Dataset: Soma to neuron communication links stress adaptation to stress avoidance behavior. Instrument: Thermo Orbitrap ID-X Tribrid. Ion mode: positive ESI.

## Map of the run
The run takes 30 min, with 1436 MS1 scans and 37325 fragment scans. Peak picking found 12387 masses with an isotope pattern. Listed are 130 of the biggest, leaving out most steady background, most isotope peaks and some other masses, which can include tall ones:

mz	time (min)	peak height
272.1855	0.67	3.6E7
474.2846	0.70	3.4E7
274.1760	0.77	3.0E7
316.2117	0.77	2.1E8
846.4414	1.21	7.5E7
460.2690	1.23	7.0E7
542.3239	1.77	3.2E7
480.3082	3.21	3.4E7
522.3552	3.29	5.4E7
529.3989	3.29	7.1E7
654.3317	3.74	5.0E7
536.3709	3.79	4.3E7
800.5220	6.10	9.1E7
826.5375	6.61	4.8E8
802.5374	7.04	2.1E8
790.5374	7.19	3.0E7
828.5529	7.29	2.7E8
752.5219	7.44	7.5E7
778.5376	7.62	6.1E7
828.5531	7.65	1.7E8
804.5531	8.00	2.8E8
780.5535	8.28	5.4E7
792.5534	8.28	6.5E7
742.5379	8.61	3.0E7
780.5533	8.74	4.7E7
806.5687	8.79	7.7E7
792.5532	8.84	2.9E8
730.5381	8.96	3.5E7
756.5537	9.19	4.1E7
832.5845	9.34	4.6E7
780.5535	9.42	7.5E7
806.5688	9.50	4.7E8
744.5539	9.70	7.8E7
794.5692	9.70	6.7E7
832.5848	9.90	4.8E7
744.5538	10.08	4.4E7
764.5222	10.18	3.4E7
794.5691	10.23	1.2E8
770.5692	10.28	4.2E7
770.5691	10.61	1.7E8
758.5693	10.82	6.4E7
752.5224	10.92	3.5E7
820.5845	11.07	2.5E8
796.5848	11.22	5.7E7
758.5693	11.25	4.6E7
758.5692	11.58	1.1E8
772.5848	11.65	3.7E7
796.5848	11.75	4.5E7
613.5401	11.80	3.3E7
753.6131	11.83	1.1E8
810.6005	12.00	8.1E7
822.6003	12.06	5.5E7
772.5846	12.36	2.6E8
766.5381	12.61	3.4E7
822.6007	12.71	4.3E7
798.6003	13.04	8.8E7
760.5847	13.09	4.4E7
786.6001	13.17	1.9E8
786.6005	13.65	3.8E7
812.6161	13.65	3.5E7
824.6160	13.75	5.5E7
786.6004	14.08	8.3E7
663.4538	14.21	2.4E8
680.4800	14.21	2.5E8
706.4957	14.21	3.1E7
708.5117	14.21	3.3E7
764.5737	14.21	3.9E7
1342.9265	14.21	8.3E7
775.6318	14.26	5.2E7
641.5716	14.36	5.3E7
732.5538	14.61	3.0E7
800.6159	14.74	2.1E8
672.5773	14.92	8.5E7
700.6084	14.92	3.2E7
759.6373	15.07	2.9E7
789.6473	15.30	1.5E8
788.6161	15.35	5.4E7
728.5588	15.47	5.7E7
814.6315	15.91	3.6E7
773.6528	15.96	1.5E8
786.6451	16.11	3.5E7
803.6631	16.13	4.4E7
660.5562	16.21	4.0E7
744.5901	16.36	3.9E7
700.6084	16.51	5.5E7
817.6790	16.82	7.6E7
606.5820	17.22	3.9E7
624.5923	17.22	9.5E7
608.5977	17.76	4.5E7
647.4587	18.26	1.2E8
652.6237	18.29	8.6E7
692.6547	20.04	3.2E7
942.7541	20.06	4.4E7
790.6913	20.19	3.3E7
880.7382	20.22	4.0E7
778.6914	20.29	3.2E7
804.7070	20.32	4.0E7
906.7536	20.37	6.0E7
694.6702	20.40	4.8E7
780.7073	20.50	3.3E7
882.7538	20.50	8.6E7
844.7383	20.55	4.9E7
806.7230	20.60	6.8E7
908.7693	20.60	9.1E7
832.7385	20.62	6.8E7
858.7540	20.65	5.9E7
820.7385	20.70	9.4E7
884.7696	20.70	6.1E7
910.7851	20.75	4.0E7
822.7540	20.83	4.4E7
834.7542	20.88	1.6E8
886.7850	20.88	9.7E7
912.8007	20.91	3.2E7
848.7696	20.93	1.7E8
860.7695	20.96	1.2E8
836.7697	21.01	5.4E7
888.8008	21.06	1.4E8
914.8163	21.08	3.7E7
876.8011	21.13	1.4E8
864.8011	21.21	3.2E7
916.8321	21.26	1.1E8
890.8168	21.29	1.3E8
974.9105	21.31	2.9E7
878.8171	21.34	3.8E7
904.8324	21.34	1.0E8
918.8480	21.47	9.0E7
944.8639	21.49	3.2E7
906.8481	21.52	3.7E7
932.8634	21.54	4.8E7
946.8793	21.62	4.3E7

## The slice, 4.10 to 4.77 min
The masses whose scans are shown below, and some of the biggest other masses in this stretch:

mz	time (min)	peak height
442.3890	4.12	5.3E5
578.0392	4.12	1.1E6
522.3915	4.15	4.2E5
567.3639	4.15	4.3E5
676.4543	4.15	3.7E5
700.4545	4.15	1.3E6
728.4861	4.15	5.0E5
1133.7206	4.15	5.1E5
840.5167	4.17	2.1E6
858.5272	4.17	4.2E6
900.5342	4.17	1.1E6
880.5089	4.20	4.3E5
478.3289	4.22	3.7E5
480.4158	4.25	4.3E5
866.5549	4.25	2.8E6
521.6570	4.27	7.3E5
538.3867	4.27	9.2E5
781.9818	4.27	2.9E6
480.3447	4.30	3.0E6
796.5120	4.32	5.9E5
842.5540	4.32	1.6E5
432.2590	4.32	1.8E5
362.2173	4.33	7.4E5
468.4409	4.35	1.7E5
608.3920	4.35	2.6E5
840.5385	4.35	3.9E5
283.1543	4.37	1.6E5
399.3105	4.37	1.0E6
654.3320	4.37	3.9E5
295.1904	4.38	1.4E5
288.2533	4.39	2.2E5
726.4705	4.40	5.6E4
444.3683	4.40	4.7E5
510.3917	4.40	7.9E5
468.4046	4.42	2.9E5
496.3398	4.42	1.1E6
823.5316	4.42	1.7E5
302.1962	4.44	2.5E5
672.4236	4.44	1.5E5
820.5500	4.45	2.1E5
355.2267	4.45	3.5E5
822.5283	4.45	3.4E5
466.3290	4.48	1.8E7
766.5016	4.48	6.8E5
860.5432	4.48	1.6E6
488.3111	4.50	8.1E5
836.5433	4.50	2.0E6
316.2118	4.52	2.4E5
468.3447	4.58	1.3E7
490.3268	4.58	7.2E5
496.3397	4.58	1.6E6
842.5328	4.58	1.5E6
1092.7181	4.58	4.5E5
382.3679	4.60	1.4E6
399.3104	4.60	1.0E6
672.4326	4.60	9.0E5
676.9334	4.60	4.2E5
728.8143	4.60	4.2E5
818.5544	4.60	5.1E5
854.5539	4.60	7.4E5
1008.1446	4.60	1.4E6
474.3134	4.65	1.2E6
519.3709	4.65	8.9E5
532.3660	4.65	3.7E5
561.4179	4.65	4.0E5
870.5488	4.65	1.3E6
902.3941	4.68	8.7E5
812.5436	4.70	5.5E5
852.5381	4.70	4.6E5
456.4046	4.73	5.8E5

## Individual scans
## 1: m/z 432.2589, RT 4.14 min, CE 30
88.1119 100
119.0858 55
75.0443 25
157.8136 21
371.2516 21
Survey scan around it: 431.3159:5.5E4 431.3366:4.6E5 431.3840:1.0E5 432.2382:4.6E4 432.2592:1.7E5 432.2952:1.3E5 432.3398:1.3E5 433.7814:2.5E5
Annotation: Small ions: 88.1119 C5H14N+, 75.0443 C3H7O2+. The spectrum may be mixed.

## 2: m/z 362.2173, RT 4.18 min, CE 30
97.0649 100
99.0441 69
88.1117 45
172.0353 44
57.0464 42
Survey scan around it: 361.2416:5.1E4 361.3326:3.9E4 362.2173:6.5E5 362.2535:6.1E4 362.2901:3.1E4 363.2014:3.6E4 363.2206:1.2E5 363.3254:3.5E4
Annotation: The ion is C17H32NO7+. This scan alone may not settle the call.
Peak formulas, by exact mass:
- m/z 97.0649 C6H9O+
- m/z 99.0441 C5H7O2+
- m/z 172.0353 C7H8O5+•

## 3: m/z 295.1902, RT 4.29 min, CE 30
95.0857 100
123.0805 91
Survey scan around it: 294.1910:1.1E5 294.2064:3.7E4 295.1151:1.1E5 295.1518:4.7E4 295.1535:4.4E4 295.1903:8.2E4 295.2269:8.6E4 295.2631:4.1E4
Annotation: Tentative composition C17H27O4+. This scan alone may not settle the call. The spectrum may be mixed.
Peak formulas, by exact mass:
- m/z 95.0857 C7H11+
- m/z 123.0805 C8H11O+
Structure candidates for C17H26O4 [M+H]+, most likely first:
- Phytuberin, CC(=O)OC(C)(C)C1CCC2(C)COC3(C)C=COC23C1: 28%
- 3-(3,4-diacetyl-5-methylcyclohexyl)hexane-2,5-dione, CC(=O)CC(C(C)=O)C1CC(C)C(C(C)=O)C(C(C)=O)C1: 3%
- other: 69%

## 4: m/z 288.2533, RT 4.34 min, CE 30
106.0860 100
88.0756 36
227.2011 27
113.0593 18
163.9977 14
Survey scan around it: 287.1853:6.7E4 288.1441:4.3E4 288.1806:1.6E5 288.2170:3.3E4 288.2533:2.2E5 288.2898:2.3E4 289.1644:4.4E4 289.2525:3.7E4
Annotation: [M+H]+ of C16H33NO3: Lauryl diethanolamide, CCCCCCCCCCCC(=O)N(CCO)CCO, or an isomer much like it. Class: Fatty Acyls.
Peak formulas, by exact mass:
- m/z 88.0756 C4H10NO+
- m/z 106.0860 C4H12NO2+
- m/z 113.0593 C6H9O2+
- m/z 227.2011 C14H27O2+ loss of C2H7NO
Structure candidates for C16H33NO3 [M+H]+, most likely first:
- Lauryl diethanolamide, CCCCCCCCCCCC(=O)N(CCO)CCO: 16%
- other: 84%

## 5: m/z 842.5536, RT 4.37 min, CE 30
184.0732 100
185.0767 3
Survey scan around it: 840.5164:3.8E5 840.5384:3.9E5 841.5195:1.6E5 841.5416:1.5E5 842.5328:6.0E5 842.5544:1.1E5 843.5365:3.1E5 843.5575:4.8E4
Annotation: Tentative composition C45H81NO11P+. The spectrum may be mixed.
Peak formulas, by exact mass:
- m/z 184.0732 C5H15NO4P+

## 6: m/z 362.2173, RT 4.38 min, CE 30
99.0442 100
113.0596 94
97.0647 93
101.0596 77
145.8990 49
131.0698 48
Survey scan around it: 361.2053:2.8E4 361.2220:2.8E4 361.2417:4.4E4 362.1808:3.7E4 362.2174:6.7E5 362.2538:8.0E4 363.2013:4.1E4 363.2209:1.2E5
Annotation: The ion is C17H32NO7+.
Peak formulas, by exact mass:
- m/z 97.0647 C6H9O+
- m/z 99.0442 C5H7O2+
- m/z 101.0596 C5H9O2+
- m/z 113.0596 C6H9O2+
- m/z 131.0698 C6H11O3+

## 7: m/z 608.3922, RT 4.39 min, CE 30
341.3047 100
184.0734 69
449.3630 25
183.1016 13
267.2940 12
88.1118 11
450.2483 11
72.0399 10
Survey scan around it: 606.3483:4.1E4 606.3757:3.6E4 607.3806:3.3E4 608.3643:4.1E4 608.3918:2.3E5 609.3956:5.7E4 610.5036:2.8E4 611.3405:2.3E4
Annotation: Tentative composition C30H59NO9P+.
Peak formulas, by exact mass:
- m/z 88.1118 C5H14N+
- m/z 183.1016 C10H15O3+
- m/z 184.0734 C5H15NO4P+
- m/z 341.3047 C21H41O3+
- m/z 449.3630 C28H49O4+

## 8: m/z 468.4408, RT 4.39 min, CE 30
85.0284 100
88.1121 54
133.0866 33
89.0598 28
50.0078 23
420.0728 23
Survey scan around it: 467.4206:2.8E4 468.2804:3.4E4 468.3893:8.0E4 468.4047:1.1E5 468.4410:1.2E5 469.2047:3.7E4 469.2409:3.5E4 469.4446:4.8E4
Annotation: Tentative composition C29H58NO3+. This scan alone may not settle the call. The spectrum may be mixed.
Peak formulas, by exact mass:
- m/z 85.0284 C4H5O2+
- m/z 88.1121 C5H14N+

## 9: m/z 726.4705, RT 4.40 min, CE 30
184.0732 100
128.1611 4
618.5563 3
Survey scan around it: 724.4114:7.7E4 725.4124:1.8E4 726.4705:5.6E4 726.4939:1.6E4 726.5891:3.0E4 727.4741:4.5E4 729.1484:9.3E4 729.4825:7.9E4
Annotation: Likely the lipid PS O-33:5 (C39H68NO9P, [M+H]+).
Peak formulas, by exact mass:
- m/z 184.0732 C5H15NO4P+

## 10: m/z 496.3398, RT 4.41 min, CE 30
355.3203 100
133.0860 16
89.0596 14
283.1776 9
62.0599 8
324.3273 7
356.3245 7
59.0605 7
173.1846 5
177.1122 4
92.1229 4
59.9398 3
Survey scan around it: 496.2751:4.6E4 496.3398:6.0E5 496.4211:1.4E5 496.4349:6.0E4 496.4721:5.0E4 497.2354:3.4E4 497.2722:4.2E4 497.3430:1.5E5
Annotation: lysophosphatidylethanolamine; LPE 19:0; C24H50NO7P; [M+H]+.
Peak formulas, by exact mass:
- m/z 62.0599 C2H8NO+
- m/z 355.3203 C22H43O3+

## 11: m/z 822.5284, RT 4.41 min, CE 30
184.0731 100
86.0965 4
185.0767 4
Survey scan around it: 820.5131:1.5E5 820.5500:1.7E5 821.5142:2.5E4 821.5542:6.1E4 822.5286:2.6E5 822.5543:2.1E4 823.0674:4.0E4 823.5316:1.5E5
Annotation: Tentative composition C45H77NO10P+.
Peak formulas, by exact mass:
- m/z 86.0965 C5H12N+
- m/z 184.0731 C5H15NO4P+

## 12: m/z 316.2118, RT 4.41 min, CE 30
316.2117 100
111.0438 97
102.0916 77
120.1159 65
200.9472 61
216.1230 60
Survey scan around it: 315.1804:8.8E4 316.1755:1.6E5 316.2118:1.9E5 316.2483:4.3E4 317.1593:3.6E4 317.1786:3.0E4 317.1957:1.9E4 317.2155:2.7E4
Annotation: Tentative composition C16H30NO5+. The spectrum may be mixed.
Peak formulas, by exact mass:
- m/z 102.0916 C5H12NO+
- m/z 111.0438 C6H7O2+
- m/z 216.1230 C10H18NO4+
- m/z 316.2117 C16H30NO5+ (precursor)
Structure candidates for C16H29NO5 [M+H]+, most likely first:
- COC(=O)CCC(=O)OCCN1C(C)(C)CC(O)CC1(C)C: 18%
- other: 82%

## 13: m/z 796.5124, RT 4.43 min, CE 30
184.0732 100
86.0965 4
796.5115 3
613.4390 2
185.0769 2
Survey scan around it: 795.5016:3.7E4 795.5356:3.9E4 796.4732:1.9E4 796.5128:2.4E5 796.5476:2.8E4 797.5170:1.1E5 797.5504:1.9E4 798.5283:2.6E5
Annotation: The ion is C43H75NO10P+. Class: Glycerophospholipids.
Peak formulas, by exact mass:
- m/z 184.0732 C5H15NO4P+
- m/z 796.5115 C43H75NO10P+ (precursor)
Structure candidates for C43H75NO10P [M]+, most likely first:
- CCCc1cc(C)c(CCCCCCCCC(=O)OCC(COP(=O)(O)OCC[N+](C)(C)C)OC(=O)CCCCCCCCc2oc(CCC)c(C)c2C)o1 (in silico): 6%
- CCCc1cc(C)c(CCCCCCCCC(=O)OC(COC(=O)CCCCCCCCc2oc(CCC)c(C)c2C)COP(=O)(O)OCC[N+](C)(C)C)o1 (in silico): 5%
- other: 89%

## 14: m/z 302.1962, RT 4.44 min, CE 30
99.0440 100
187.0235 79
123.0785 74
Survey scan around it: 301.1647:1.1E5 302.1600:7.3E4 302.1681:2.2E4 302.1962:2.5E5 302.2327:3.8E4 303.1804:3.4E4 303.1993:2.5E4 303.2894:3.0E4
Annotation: The ion is C15H28NO5+. This scan alone may not settle the call.

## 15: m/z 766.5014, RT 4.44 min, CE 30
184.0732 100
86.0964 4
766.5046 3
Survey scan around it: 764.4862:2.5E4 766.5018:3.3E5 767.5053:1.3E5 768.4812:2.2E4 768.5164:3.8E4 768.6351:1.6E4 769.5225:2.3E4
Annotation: Likely the lipid PC 34:6;O (C42H72NO9P, [M+H]+).
Peak formulas, by exact mass:
- m/z 86.0964 C5H12N+
- m/z 184.0732 C5H15NO4P+
- m/z 766.5046 C42H73NO9P+ (precursor)

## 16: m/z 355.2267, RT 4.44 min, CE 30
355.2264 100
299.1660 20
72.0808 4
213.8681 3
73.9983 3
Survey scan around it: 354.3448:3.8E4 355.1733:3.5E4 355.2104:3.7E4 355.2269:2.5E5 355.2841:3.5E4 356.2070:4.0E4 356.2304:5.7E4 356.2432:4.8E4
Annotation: Tentative composition C23H31O3+. This scan alone may not settle the call.

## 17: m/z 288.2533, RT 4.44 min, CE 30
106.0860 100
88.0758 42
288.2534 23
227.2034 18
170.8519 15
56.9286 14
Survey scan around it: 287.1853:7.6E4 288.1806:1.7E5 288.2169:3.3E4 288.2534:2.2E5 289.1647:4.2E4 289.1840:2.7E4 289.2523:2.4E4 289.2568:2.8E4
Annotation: [M+H]+ of C16H33NO3: Lauryl diethanolamide, CCCCCCCCCCCC(=O)N(CCO)CCO, or an isomer much like it. Class: Fatty Acyls.
Peak formulas, by exact mass:
- m/z 88.0758 C4H10NO+
- m/z 106.0860 C4H12NO2+
- m/z 288.2534 C16H34NO3+ (precursor)
Structure candidates for C16H33NO3 [M+H]+, most likely first:
- Lauryl diethanolamide, CCCCCCCCCCCC(=O)N(CCO)CCO: 16%
- other: 84%

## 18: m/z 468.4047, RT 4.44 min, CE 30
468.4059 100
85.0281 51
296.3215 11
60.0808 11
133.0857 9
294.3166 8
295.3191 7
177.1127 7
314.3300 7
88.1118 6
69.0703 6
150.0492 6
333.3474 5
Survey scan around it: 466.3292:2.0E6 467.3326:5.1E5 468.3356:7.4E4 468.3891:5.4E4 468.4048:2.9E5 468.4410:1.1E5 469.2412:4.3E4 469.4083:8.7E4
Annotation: Tentative formulas, best first: C28H54NO4+, score 0.68. If C28H54NO4+: assigned ions: 88.1118 C5H14N+, 85.0281 C4H5O2+, 69.0703 C5H9+, 60.0808 C3H10N+. The spectrum may be mixed.

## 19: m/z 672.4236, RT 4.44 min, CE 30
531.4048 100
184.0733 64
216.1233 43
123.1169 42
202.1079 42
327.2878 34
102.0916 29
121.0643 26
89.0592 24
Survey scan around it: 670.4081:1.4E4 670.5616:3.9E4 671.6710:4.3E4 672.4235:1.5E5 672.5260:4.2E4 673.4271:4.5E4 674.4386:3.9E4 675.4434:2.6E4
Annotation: Neutral losses: C2H8NO4P to 531.4048. Small ions: 123.1169 C9H15+, 121.0643 C8H9O+, 102.0916 C5H12NO+, 89.0592 C4H9O2+. Possible markers: 89.0592 (polyethylene glycol unit).

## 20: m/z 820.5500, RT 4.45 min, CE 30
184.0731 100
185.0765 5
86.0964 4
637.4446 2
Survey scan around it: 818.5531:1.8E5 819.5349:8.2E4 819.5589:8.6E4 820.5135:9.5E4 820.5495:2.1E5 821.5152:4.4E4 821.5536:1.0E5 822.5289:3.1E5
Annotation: Likely the lipid PC 38:7;O (C46H78NO9P, [M+H]+).
Peak formulas, by exact mass:
- m/z 184.0731 C5H15NO4P+

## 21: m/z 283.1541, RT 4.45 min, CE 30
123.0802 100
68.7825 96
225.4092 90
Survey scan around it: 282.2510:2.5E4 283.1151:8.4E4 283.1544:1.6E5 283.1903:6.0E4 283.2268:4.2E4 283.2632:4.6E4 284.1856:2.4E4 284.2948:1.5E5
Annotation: Tentative composition C15H23O5+. Another ion of the same compound would help confirm this. The spectrum may be mixed.

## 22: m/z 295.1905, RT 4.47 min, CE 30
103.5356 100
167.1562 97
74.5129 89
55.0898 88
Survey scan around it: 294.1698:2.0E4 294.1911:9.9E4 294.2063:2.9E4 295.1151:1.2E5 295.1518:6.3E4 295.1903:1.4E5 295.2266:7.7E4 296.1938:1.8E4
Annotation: Tentative composition C17H27O4+. This scan alone may not settle the call. The spectrum may be mixed.

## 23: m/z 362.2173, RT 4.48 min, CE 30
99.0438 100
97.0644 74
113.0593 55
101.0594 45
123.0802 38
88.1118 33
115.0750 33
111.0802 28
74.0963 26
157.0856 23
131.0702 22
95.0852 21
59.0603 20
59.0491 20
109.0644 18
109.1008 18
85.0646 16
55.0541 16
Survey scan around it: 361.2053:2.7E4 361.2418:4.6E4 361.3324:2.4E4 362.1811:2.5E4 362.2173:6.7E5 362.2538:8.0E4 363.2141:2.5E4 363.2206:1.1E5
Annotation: The ion is C17H32NO7+.
Peak formulas, by exact mass:
- m/z 55.0541 C4H7+
- m/z 59.0491 C3H7O+
- m/z 85.0646 C5H9O+
- m/z 95.0852 C7H11+
- m/z 97.0644 C6H9O+
- m/z 99.0438 C5H7O2+
- m/z 101.0594 C5H9O2+
- m/z 109.0644 C7H9O+
- m/z 109.1008 C8H13+
- m/z 111.0802 C7H11O+
- m/z 113.0593 C6H9O2+
- m/z 115.0750 C6H11O2+
- m/z 123.0802 C8H11O+
- m/z 131.0702 C6H11O3+
- m/z 157.0856 C8H13O3+

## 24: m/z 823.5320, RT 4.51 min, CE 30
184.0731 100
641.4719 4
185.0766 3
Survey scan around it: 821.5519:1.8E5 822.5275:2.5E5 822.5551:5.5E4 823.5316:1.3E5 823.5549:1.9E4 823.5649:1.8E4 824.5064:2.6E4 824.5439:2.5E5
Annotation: Tentative composition C45H77NO10P+.

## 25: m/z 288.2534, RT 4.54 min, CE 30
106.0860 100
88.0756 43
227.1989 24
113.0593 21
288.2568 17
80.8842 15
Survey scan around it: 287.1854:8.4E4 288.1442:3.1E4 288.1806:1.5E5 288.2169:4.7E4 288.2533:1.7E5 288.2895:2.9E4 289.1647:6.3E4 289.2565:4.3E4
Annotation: [M+H]+ of C16H33NO3: Lauryl diethanolamide, CCCCCCCCCCCC(=O)N(CCO)CCO, or an isomer much like it. Class: Fatty Acyls.
Peak formulas, by exact mass:
- m/z 88.0756 C4H10NO+
- m/z 106.0860 C4H12NO2+
- m/z 113.0593 C6H9O2+
Structure candidates for C16H33NO3 [M+H]+, most likely first:
- Lauryl diethanolamide, CCCCCCCCCCCC(=O)N(CCO)CCO: 16%
- other: 84%

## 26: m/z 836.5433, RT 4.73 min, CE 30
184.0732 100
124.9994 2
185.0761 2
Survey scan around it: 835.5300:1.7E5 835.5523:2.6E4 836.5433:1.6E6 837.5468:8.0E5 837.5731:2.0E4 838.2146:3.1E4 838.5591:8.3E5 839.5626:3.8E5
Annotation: Tentatively CCCc1oc(CCCCCCCCC(=O)OCC(COP(=O)([O-])OCC[N+](C)(C)C)OC(=O)CCCC=CCC=CCC=CCC=CCCCCCO)c(C)c1C or a related isomer (C46H78NO10P, [M+H]+). Class: Glycerophospholipids.
Peak formulas, by exact mass:
- m/z 184.0732 C5H15NO4P+

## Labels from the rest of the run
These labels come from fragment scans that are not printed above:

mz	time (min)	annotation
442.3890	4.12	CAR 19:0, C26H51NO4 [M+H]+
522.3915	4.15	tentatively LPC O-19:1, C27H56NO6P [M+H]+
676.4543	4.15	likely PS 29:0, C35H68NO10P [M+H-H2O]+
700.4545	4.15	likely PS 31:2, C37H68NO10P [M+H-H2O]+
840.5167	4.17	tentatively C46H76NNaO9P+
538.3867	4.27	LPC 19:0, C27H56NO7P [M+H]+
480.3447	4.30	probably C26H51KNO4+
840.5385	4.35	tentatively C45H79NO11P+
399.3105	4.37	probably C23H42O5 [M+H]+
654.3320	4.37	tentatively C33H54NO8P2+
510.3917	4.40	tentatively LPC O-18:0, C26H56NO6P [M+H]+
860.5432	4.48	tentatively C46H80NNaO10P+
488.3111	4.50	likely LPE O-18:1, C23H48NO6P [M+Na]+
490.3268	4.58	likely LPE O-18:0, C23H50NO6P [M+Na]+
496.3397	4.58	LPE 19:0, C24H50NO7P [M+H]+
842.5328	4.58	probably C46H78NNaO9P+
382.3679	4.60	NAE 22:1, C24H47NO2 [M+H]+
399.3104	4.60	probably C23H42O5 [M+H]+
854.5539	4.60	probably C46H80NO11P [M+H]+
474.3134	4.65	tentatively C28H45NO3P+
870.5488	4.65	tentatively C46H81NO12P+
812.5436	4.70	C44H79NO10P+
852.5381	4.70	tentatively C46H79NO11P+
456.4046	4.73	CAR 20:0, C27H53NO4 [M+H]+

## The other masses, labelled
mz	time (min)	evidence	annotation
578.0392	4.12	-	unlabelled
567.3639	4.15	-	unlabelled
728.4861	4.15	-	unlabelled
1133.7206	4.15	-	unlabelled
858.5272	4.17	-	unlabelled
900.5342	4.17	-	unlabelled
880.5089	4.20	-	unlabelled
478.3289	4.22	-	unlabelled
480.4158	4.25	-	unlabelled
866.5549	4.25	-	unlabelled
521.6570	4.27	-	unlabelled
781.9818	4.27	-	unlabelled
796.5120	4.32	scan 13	C43H75NO10P+
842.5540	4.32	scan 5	tentatively C45H81NO11P+ (the spectrum may be mixed)
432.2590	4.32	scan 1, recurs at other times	unlabelled (perhaps background, or a peak's tail)
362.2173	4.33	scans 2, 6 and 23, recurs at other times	probably C17H32NO7+ (perhaps background, or a peak's tail)
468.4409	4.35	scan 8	tentatively C29H58NO3+ (the spectrum may be mixed)
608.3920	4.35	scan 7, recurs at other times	tentatively C30H59NO9P+ (perhaps background, or a peak's tail)
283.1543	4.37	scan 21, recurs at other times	tentatively C15H23O5+ (the spectrum may be mixed) (perhaps background, or a peak's tail)
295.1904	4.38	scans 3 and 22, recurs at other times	tentatively C17H27O4+ (the spectrum may be mixed) (perhaps background, or a peak's tail)
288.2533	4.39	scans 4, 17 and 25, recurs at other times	Lauryl diethanolamide or an isomer, C16H33NO3 [M+H]+, usually a lab contaminant (perhaps background, or a peak's tail)
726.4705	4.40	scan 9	likely PS O-33:5, C39H68NO9P [M+H]+
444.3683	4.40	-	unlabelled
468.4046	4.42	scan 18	unlabelled
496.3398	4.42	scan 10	LPE 19:0, C24H50NO7P [M+H]+
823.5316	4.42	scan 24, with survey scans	probably an isotope peak of 822.5283
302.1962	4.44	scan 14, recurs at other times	probably C15H28NO5+ (perhaps background, or a peak's tail)
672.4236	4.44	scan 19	unlabelled
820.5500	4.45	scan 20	likely PC 38:7;O, C46H78NO9P [M+H]+
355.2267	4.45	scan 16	tentatively C23H31O3+
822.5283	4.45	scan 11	tentatively C45H77NO10P+
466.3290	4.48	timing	probably [M+H]+ of the molecule that gives 488.3111 (likely LPE O-18:1)
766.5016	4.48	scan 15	likely PC 34:6;O, C42H72NO9P [M+H]+
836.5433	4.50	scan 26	tentatively CCCc1oc(CCCCCCCCC(=O)OCC(COP(=O)([O-])OCC[N+](C)(C)C)OC(=O)CCCC=CCC=CCC=CCC=CCCCCCO)c(C)c1C or an isomer, C46H78NO10P [M+H]+
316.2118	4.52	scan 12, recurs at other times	tentatively C16H30NO5+ (the spectrum may be mixed) (perhaps background, or a peak's tail)
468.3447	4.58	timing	probably [M+H]+ of the molecule that gives 490.3268 (likely LPE O-18:0)
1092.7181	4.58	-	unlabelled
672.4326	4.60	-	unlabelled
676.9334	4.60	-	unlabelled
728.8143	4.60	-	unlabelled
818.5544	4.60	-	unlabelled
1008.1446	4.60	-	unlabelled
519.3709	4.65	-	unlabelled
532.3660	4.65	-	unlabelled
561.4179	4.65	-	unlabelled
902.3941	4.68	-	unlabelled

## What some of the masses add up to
- At 4.50 min, 2 masses probably come from one molecule, likely LPE O-18:1 (C23H48NO6P): 488.3111 [M+Na]+ and 466.3290 [M+H]+.
- At 4.58 min, 2 masses probably come from one molecule, likely LPE O-18:0 (C23H50NO6P): 490.3268 [M+Na]+ and 468.3447 [M+H]+.